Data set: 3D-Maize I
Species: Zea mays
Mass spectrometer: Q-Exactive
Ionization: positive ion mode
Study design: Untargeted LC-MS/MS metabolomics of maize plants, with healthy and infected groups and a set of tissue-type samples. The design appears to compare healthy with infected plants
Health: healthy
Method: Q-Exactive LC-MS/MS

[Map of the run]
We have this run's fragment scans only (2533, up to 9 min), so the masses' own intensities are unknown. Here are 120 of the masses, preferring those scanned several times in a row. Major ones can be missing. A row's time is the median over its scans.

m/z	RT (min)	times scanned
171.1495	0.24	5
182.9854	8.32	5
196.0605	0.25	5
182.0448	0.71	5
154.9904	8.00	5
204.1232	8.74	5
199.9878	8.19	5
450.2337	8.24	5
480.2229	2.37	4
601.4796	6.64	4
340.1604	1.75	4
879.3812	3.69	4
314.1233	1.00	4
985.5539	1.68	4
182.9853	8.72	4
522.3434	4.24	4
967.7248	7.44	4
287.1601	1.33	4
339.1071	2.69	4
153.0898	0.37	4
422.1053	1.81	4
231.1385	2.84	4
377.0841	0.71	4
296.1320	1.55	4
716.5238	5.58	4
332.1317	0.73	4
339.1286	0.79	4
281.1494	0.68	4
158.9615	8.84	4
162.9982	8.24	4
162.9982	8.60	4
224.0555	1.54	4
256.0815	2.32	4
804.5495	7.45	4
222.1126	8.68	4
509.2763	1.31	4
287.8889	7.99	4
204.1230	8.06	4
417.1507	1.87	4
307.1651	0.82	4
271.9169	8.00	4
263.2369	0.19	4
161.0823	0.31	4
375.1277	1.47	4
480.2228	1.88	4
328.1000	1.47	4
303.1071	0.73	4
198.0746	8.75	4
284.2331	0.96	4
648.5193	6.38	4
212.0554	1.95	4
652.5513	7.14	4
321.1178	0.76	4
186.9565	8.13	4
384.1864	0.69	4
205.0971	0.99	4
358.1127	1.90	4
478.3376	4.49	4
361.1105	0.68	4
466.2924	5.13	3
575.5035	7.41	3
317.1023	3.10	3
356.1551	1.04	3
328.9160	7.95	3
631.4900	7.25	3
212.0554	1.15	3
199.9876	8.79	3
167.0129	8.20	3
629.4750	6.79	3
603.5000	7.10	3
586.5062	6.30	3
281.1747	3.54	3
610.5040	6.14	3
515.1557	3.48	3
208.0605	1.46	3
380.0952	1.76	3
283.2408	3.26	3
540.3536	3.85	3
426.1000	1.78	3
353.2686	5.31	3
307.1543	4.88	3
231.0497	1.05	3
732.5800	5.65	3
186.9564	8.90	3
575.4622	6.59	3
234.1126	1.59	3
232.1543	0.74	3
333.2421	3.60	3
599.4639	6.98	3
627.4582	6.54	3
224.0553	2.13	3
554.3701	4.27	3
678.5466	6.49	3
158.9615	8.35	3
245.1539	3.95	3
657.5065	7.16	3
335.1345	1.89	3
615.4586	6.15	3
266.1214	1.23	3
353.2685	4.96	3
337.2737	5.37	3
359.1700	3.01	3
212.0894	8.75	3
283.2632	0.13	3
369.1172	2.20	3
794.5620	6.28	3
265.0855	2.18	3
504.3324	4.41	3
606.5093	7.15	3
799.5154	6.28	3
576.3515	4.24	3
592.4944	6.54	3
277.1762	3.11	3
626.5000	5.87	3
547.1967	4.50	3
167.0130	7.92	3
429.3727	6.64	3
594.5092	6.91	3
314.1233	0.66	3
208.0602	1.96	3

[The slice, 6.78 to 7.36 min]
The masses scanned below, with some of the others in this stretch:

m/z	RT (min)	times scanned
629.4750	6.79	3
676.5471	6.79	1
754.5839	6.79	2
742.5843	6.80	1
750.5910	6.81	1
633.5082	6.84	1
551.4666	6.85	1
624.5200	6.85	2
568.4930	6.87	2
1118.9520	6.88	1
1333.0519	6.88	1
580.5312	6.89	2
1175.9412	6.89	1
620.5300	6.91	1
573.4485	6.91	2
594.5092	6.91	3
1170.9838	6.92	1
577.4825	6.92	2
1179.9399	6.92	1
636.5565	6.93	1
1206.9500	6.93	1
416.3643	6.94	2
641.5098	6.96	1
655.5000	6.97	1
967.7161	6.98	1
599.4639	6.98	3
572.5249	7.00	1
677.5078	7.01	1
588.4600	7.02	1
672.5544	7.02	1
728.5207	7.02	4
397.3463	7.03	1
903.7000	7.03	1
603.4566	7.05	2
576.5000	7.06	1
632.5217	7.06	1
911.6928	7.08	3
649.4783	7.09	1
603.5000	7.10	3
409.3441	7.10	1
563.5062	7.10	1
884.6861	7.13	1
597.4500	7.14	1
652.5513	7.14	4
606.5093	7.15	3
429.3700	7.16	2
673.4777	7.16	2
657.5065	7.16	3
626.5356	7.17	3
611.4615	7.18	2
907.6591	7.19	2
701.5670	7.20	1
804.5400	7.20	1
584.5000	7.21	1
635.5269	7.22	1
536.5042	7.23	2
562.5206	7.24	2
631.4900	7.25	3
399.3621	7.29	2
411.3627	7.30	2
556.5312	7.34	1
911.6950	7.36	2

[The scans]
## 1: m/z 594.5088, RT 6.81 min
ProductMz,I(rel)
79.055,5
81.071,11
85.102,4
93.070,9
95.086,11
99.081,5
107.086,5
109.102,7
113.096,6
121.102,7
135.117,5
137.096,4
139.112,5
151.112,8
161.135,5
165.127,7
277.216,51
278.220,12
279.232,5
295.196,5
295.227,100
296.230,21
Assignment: Likely formula C36H64O5 ([M+NH4]+, ion C36H68NO5+).
Annotated peaks: 79.055: C6H7+; 81.071: C6H9+; 85.102: C6H13+; 93.070: C7H9+; 95.086: C7H11+; 99.081: C6H11O+; 107.086: C8H11+; 109.102: C8H13+; 113.096: C7H13O+; 121.102: C9H13+; 135.117: C10H15+; 137.096: C9H13O+; 139.112: C9H15O+; 151.112: C10H15O+; 165.127: C11H17O+; 277.216: C18H29O2+; 279.232: C18H31O2+; 295.227: C18H31O3+

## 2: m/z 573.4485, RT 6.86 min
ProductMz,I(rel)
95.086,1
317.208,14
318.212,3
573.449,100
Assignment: Likely formula C34H62O5 ([M+Na]+, ion C34H62NaO5+).
Ranked candidates for C34H62O5 [M+Na]+: CCCCCCCCCCCCCCCC(=O)OC1C=CC(=O)OC(CCCCC)CCCCCC(O)CC1 (in silico) (0.05); CCCCCCCCCCCCCCCC(=O)OC1C=CC(=O)OC(C)CCCCCCCCCCCC1O (in silico) (0.04); CCCCCC=CC1OC1C(CCCCCCCC(=O)O)OC(=O)CCCCCCCCCCCCCCC (in silico) (0.03); none of these (0.88)
Annotated peaks: 317.208: C18H30NaO3+; 573.449: precursor

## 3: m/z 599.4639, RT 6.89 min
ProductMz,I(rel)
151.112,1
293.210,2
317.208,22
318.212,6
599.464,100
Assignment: Appears at about the same time as scan 1, and the two masses fit one molecule, C36H64O5, as [M+NH4]+ there and [M+Na]+ here. So this ion is probably C36H64NaO5+.
Annotated peaks: 151.112: C10H15O+; 317.208: C18H30NaO3+; 599.464: precursor

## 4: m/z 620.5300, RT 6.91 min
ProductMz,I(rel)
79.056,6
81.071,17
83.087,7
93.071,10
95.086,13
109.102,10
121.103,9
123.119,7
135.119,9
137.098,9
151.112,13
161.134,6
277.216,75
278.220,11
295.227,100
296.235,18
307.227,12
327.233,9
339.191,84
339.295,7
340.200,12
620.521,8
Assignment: Small ions: 109.102 C8H13+, 95.086 C7H11+, 81.071 C6H9+. Formula: undetermined. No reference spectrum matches.

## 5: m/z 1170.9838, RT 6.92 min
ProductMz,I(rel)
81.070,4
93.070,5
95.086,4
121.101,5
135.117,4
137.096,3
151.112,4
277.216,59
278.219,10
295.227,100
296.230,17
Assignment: Elutes with scan 1, and together they fit one molecule, C36H64O5, as [M+NH4]+ there and [2M+NH4]+ here. That would make the ion C72H132NO10+.
Annotated peaks: 93.070: C7H9+; 121.101: C9H13+; 151.112: C10H15O+; 277.216: C18H29O2+; 295.227: C18H31O3+

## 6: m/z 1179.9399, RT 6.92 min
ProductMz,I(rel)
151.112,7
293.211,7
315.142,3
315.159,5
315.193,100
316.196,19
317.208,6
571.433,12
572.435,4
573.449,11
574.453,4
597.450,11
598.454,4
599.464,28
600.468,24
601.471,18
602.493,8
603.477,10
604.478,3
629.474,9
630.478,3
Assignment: Ion formula probably C72H128N2O8P+.

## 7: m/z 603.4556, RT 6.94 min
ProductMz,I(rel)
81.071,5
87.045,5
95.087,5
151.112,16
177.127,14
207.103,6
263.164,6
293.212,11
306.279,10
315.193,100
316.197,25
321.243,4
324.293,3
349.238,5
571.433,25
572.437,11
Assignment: Neutral losses: CH4O to 571.433. Small ions: 95.087 C7H11+. Formula: undetermined. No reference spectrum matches.

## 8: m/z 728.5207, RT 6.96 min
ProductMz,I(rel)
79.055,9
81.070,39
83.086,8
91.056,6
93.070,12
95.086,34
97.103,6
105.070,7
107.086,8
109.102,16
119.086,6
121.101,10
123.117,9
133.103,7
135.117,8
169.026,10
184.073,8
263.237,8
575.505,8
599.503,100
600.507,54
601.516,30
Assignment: Likely CCCCCC=CCC=CCCCCCCCC(=O)OCC(COP(=O)(O)OC)OC(=O)CCCCCCCC=CCC=CCCCCC or a close isomer (C40H71O8P, [M+NH4]+).
Annotated peaks: 79.055: C6H7+; 81.070: C6H9+; 83.086: C6H11+; 93.070: C7H9+; 95.086: C7H11+; 105.070: C8H9+; 107.086: C8H11+; 109.102: C8H13+; 119.086: C9H11+; 121.101: C9H13+; 123.117: C9H15+; 135.117: C10H15+; 169.026: C4H10O5P+; 184.073: C5H15NO4P+; 263.237: C18H31O+; 575.505: C37H67O4+ (C3H8NO4P lost); 599.503: C39H67O4+

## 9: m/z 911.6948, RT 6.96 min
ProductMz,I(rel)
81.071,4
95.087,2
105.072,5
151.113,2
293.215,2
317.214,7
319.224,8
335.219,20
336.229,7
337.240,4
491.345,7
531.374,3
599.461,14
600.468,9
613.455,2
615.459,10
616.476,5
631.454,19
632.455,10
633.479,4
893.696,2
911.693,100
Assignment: Formula: undetermined. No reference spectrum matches.

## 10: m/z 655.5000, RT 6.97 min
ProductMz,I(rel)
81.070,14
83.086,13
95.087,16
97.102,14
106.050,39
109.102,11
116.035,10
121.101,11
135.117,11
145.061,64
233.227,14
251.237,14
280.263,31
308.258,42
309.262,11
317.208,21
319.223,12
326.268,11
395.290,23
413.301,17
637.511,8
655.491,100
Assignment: Small ions: 145.061 C5H9N2O3+, 135.117 C10H15+, 121.101 C9H13+, 116.035 C4H6NO3+, 109.102 C8H13+, 106.050 C3H8NO3+, 97.102 C7H13+, 83.086 C6H11+, 81.070 C6H9+. Tentative formulas, best first: C35H67N4O7+ 0.09. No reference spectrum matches.

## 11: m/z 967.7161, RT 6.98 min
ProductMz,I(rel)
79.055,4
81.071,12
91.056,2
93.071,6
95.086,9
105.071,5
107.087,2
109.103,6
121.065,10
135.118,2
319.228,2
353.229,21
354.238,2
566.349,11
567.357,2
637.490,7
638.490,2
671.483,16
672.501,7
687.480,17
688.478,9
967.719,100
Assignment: Small ions: 135.118 C10H15+, 95.086 C7H11+. Formula: undetermined. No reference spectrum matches.

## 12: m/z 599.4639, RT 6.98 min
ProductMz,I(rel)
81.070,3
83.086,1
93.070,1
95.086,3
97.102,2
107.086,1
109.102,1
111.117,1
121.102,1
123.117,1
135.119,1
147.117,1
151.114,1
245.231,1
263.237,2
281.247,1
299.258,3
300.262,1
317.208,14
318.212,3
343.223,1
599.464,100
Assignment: Appears at about the same time as scan 1, and the two masses fit one molecule, C36H64O5, as [M+NH4]+ there and [M+Na]+ here. That would make the ion C36H64NaO5+.
Annotated peaks: 81.070: C6H9+; 83.086: C6H11+; 93.070: C7H9+; 95.086: C7H11+; 97.102: C7H13+; 107.086: C8H11+; 109.102: C8H13+; 111.117: C8H15+; 121.102: C9H13+; 123.117: C9H15+; 147.117: C11H15+; 263.237: C18H31O+; 281.247: C18H33O2+; 299.258: C18H35O3+; 317.208: C18H30NaO3+; 599.464: precursor

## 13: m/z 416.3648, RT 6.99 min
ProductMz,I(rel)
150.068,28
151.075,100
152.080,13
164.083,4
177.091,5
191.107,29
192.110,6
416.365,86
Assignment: Tentative formulas, best first: C24H51NO2P+ 0.13. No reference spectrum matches.

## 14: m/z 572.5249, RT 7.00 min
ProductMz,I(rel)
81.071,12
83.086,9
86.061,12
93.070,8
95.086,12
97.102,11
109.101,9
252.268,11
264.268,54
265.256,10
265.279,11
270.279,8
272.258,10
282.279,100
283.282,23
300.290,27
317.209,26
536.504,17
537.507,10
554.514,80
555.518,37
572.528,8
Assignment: Tentatively the lipid Cer 34:0;O4 (C34H69NO5, [M+H]+).
Annotated peaks: 83.086: C6H11+; 86.061: C4H8NO+; 93.070: C7H9+; 95.086: C7H11+; 97.102: C7H13+; 109.101: C8H13+; 252.268: C17H34N+; 264.268: C18H34N+; 270.279: C17H36NO+; 272.258: C16H34NO2+; 282.279: C18H36NO+; 300.290: C18H38NO2+; 536.504: C34H66NO3+ (2 H2O lost); 554.514: C34H68NO4+ (H2O lost); 572.528: precursor

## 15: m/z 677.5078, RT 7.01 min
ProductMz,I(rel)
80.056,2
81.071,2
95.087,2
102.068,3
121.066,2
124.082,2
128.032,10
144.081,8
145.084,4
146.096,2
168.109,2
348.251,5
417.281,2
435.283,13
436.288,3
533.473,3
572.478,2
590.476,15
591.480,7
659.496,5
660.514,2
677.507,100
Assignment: Ion formula probably C37H70N2NaO7+.
Ranked candidates for C37H70N2O7 [M+Na]+: CC(C)CCCCCCCCCCCC(=O)OC(CCCCCCCCCCCC(C)C)CC(=O)NCC(=O)NC(CO)C(=O)O (0.39); CCCCCCCCCCCCCCCC(=O)OC(CCCCCCCCCCCCCC)C(=O)NCC(=O)NC(CO)C(=O)O (0.05); NAGlySer 15:0/17:0, CCCCCCCCCCCCCCC(=O)OC(CCCCCCCC)CCCCCCCC(=O)NCC(=O)NC(CO)C(=O)O (0.04); CCCCCCCCCCCC(=O)OC(CCCCCCCCCCC)CCCCCCCC(=O)NCC(=O)NC(CO)C(=O)O (0.03); CCCCCCCCCCCCCC(CCCCCCCC(=O)NCC(=O)NC(CO)C(=O)O)OC(=O)CCCCCCCCC (0.03); none of these (0.46)
Annotated peaks: 128.032: C3H7NNaO3+; 144.081: C10H10N+; 348.251: C19H35NNaO3+; 417.281: C20H42NaO7+; 435.283: C22H40N2NaO5+; 590.476: C34H65NNaO5+ (C3H5NO2 lost); 659.496: C37H68N2NaO6+ (H2O lost); 677.507: precursor

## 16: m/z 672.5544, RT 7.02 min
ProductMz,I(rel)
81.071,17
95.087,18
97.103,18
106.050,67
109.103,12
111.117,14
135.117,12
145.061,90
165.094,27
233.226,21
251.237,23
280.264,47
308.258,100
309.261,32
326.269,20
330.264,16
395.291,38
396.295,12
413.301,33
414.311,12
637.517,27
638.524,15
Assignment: [M+NH4]+ of C37H70N2O7; a weak lead is CC(C)CCCCCCCCCCCC(=O)OC(CCCCCCCCCCCC(C)C)CC(=O)NCC(=O)NC(CO)C(=O)O or something close to it. Class: Carboxylic acids and derivatives.
Ranked candidates for C37H70N2O7 [M+NH4]+: CC(C)CCCCCCCCCCCC(=O)OC(CCCCCCCCCCCC(C)C)CC(=O)NCC(=O)NC(CO)C(=O)O (0.20); none of these (0.80)
Annotated peaks: 81.071: C6H9+; 106.050: C3H8NO3+; 111.117: C8H15+; 135.117: C10H15+; 145.061: C5H9N2O3+; 233.226: C17H29+; 251.237: C17H31O+; 280.264: C18H34NO+; 308.258: C19H34NO2+; 326.269: C19H36NO3+; 330.264: C18H36NO4+; 413.301: C22H41N2O5+; 637.517: C37H69N2O6+ (H2O + NH3 lost); 638.524: C37H70N2O6+•

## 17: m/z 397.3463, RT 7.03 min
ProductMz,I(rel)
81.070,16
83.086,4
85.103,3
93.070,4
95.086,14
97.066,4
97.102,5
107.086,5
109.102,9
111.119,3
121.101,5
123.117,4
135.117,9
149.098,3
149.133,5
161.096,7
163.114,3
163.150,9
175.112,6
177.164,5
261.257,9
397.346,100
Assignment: Likely formula C28H44O ([M+H]+, ion C28H45O+).
Ranked candidates for C28H44O [M+H]+: campesta-3,5-dien-7-one, CC(C)C(C)CCC(C)C1CCC2C3C(=O)C=C4C=CCCC4(C)C3CCC12C (0.10); none of these (0.90)
Annotated peaks: 81.070: C6H9+; 83.086: C6H11+; 93.070: C7H9+; 95.086: C7H11+; 97.102: C7H13+; 107.086: C8H11+; 109.102: C8H13+; 121.101: C9H13+; 123.117: C9H15+; 135.117: C10H15+; 149.133: C11H17+; 161.096: C11H13O+; 175.112: C12H15O+; 177.164: C13H21+; 261.257: C19H33+ (C9H12O lost); 397.346: precursor

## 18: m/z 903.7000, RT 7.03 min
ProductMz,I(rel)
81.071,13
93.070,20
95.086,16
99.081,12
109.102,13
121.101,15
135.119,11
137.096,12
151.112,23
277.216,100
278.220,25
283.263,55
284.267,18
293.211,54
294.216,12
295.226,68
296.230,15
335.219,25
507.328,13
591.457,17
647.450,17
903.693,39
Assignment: [M+NH4]+ of C50H92O12; a weak lead is CCCCCCCCCCCCCCCC(=O)OCCOCCOCCOCCOCCOCCOCCOCCOCCOCCOc1ccc(CCCCCCCC)cc1 or something close to it. The selected precursor is its M+1 isotope peak.

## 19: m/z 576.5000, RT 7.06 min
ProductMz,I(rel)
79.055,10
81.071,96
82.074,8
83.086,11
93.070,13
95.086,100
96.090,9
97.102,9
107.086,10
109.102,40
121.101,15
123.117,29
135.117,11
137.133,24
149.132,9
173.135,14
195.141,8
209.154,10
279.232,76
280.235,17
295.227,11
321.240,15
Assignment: Likely formula C36H62O4 ([M+NH4]+, ion C36H66NO4+). A better scan would help confirm this.
Ranked candidates for C36H62O4 [M+NH4]+: CCCCCC=CCC=CCCCCCCCC(=O)OC(C=CC=CCCCCCCCC(=O)O)CCCCC (0.12); CCCCCC=CCC=CCCCCCCCC(=O)OC(CC=CCC=CCCCCCCCC(=O)O)CCC (0.08); FAHFA 18:2/18:2, CCCCCC=CCC=CCCCCCCCC(=O)OC(C=CCC=CCCCCC)CCCCCCC(=O)O (0.05); none of these (0.75)
Annotated peaks: 79.055: C6H7+; 81.071: C6H9+; 83.086: C6H11+; 93.070: C7H9+; 95.086: C7H11+; 97.102: C7H13+; 107.086: C8H11+; 109.102: C8H13+; 121.101: C9H13+; 123.117: C9H15+; 135.117: C10H15+; 137.133: C10H17+; 149.132: C11H17+; 209.154: C13H21O2+; 279.232: C18H31O2+; 295.227: C18H31O3+

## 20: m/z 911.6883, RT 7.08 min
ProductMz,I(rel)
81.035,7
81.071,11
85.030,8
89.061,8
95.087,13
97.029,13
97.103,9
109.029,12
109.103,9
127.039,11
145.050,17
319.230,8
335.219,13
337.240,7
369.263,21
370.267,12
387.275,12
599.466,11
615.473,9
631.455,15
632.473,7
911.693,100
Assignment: Small ions: 127.039 C6H7O3+, 109.029 C6H5O2+, 97.029 C5H5O2+, 81.071 C6H9+. Formula: undetermined. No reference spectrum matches.

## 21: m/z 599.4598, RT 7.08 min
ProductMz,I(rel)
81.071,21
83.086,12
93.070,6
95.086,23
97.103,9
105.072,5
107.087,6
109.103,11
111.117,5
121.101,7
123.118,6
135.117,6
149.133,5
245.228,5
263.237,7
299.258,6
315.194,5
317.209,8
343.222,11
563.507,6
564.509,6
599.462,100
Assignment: This mass peaks at the same time as that of scan 1, and the two masses fit one molecule, C36H64O5, as [M+NH4]+ there and [M+Na]+ here. Without that clue: Small ions: 149.133 C11H17+, 135.117 C10H15+, 121.101 C9H13+, 111.117 C8H15+, 95.086 C7H11+, 93.070 C7H9+, 83.086 C6H11+, 81.071 C6H9+. Formula: undetermined. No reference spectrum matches.

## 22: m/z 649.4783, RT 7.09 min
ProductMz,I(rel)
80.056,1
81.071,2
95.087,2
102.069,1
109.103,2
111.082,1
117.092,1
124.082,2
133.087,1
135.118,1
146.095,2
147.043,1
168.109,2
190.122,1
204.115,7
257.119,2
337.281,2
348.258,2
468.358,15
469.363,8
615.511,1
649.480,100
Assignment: Small ions: 135.118 C10H15+, 117.092 C6H13O2+. Formula: undetermined. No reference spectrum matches.

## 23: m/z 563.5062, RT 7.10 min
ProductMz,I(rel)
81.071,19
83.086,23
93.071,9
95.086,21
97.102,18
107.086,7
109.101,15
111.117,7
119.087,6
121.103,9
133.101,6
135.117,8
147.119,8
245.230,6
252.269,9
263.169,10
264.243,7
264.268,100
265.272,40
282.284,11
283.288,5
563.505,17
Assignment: Small ions: 135.117 C10H15+, 133.101 C10H13+, 111.117 C8H15+, 109.101 C8H13+, 107.086 C8H11+, 97.102 C7H13+, 95.086 C7H11+, 83.086 C6H11+, 81.071 C6H9+. Formula: undetermined. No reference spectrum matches.

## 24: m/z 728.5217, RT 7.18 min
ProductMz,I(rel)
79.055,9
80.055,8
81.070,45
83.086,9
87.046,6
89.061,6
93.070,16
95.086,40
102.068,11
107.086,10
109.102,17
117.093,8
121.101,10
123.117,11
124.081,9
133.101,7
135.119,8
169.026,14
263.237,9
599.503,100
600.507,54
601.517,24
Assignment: Ion formula probably C40H75NO8P+.
Annotated peaks: 79.055: C6H7+; 81.070: C6H9+; 83.086: C6H11+; 93.070: C7H9+; 95.086: C7H11+; 107.086: C8H11+; 109.102: C8H13+; 121.101: C9H13+; 123.117: C9H15+; 133.101: C10H13+; 169.026: C4H10O5P+; 263.237: C18H31O+; 599.503: C39H67O4+

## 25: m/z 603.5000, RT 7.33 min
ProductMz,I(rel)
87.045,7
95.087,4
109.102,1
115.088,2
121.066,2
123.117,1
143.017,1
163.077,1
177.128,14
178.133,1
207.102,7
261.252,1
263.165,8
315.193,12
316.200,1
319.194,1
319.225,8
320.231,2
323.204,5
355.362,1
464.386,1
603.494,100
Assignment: Small ions: 123.117 C9H15+, 87.045 C4H7O2+. Formula: undetermined. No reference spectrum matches.

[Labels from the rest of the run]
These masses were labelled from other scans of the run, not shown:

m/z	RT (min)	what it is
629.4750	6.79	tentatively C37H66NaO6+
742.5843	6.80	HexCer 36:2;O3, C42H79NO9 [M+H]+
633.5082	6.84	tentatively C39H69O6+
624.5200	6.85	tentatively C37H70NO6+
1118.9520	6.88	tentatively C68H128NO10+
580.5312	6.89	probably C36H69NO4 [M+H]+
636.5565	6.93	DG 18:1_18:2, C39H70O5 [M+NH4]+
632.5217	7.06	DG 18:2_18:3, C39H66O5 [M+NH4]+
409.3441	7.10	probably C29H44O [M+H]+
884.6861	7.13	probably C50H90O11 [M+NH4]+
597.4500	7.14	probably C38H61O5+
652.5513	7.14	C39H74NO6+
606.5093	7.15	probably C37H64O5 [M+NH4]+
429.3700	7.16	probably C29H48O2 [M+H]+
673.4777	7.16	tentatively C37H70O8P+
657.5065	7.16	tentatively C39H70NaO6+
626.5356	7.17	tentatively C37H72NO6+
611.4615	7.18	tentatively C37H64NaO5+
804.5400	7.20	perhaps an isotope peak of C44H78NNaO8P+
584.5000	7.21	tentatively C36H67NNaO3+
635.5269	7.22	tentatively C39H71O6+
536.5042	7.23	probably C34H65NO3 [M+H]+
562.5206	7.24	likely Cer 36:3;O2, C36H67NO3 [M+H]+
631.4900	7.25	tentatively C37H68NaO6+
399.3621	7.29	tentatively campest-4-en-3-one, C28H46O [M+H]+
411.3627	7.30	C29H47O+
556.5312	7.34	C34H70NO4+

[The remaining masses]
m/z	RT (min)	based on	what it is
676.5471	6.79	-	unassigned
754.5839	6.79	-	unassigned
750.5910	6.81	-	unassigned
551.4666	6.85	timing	probably [M+H]+ of the molecule that gives 573.4485 (C34H62O5)
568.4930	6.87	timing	probably [M+NH4]+ of the molecule that gives 573.4485 (C34H62O5)
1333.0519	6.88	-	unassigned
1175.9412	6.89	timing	probably [2M+Na]+ of the molecule that gives 594.5092 (C36H64O5)
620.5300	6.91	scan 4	unassigned
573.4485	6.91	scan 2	probably C34H62O5 [M+Na]+
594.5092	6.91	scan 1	probably C36H64O5 [M+NH4]+
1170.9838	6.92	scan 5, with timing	probably [2M+NH4]+ of the molecule that gives 594.5092 (C36H64O5)
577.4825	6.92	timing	probably [M+H]+ of the molecule that gives 594.5092 (C36H64O5)
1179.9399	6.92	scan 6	tentatively C72H128N2O8P+
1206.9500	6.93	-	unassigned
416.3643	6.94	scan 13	unassigned
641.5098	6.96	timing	probably [M+Na]+ of the molecule that gives 636.5565 (DG 18:1_18:2)
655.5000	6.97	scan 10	unassigned
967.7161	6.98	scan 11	unassigned
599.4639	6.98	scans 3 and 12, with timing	probably [M+Na]+ of the molecule that gives 594.5092 (C36H64O5)
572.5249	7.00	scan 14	tentatively Cer 34:0;O4, C34H69NO5 [M+H]+
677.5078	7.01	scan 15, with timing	probably [M+Na]+ of the molecule that gives 672.5544 (C37H70N2O7)
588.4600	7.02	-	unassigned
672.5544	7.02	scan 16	tentatively CC(C)CCCCCCCCCCCC(=O)OC(CCCCCCCCCCCC(C)C)CC(=O)NCC(=O)NC(CO)C(=O)O or an isomer, C37H70N2O7 [M+NH4]+
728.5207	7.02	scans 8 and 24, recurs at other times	likely CCCCCC=CCC=CCCCCCCCC(=O)OCC(COP(=O)(O)OC)OC(=O)CCCCCCCC=CCC=CCCCCC or an isomer, C40H71O8P [M+NH4]+ (perhaps background, or a peak's tail)
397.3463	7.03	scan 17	probably C28H44O [M+H]+
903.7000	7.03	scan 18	perhaps an isotope peak of C50H96NO12+
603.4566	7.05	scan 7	unassigned
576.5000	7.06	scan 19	probably C36H62O4 [M+NH4]+
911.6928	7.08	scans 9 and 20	unassigned
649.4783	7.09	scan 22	unassigned
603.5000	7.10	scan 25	unassigned
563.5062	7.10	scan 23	unassigned
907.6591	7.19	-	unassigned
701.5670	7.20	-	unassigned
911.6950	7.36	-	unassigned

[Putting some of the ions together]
- At 6.91 min, 3 masses probably come from one molecule, C34H62O5: 573.4485 [M+Na]+, 551.4666 [M+H]+ and 568.4930 [M+NH4]+.
- At 6.91 min, 5 masses probably come from one molecule, C36H64O5: 594.5092 [M+NH4]+, 577.4825 [M+H]+, 599.4639 [M+Na]+, 1175.9412 [2M+Na]+ and 1170.9838 [2M+NH4]+.
- At 6.93 min, 2 masses probably come from one molecule, DG 18:1_18:2 (C39H70O5): 636.5565 [M+NH4]+ and 641.5098 [M+Na]+.
- At 7.02 min, 2 masses probably come from one molecule, tentatively CC(C)CCCCCCCCCCCC(=O)OC(CCCCCCCCCCCC(C)C)CC(=O)NCC(=O)NC(CO)C(=O)O or an isomer (C37H70N2O7): 672.5544 [M+NH4]+ and 677.5078 [M+Na]+.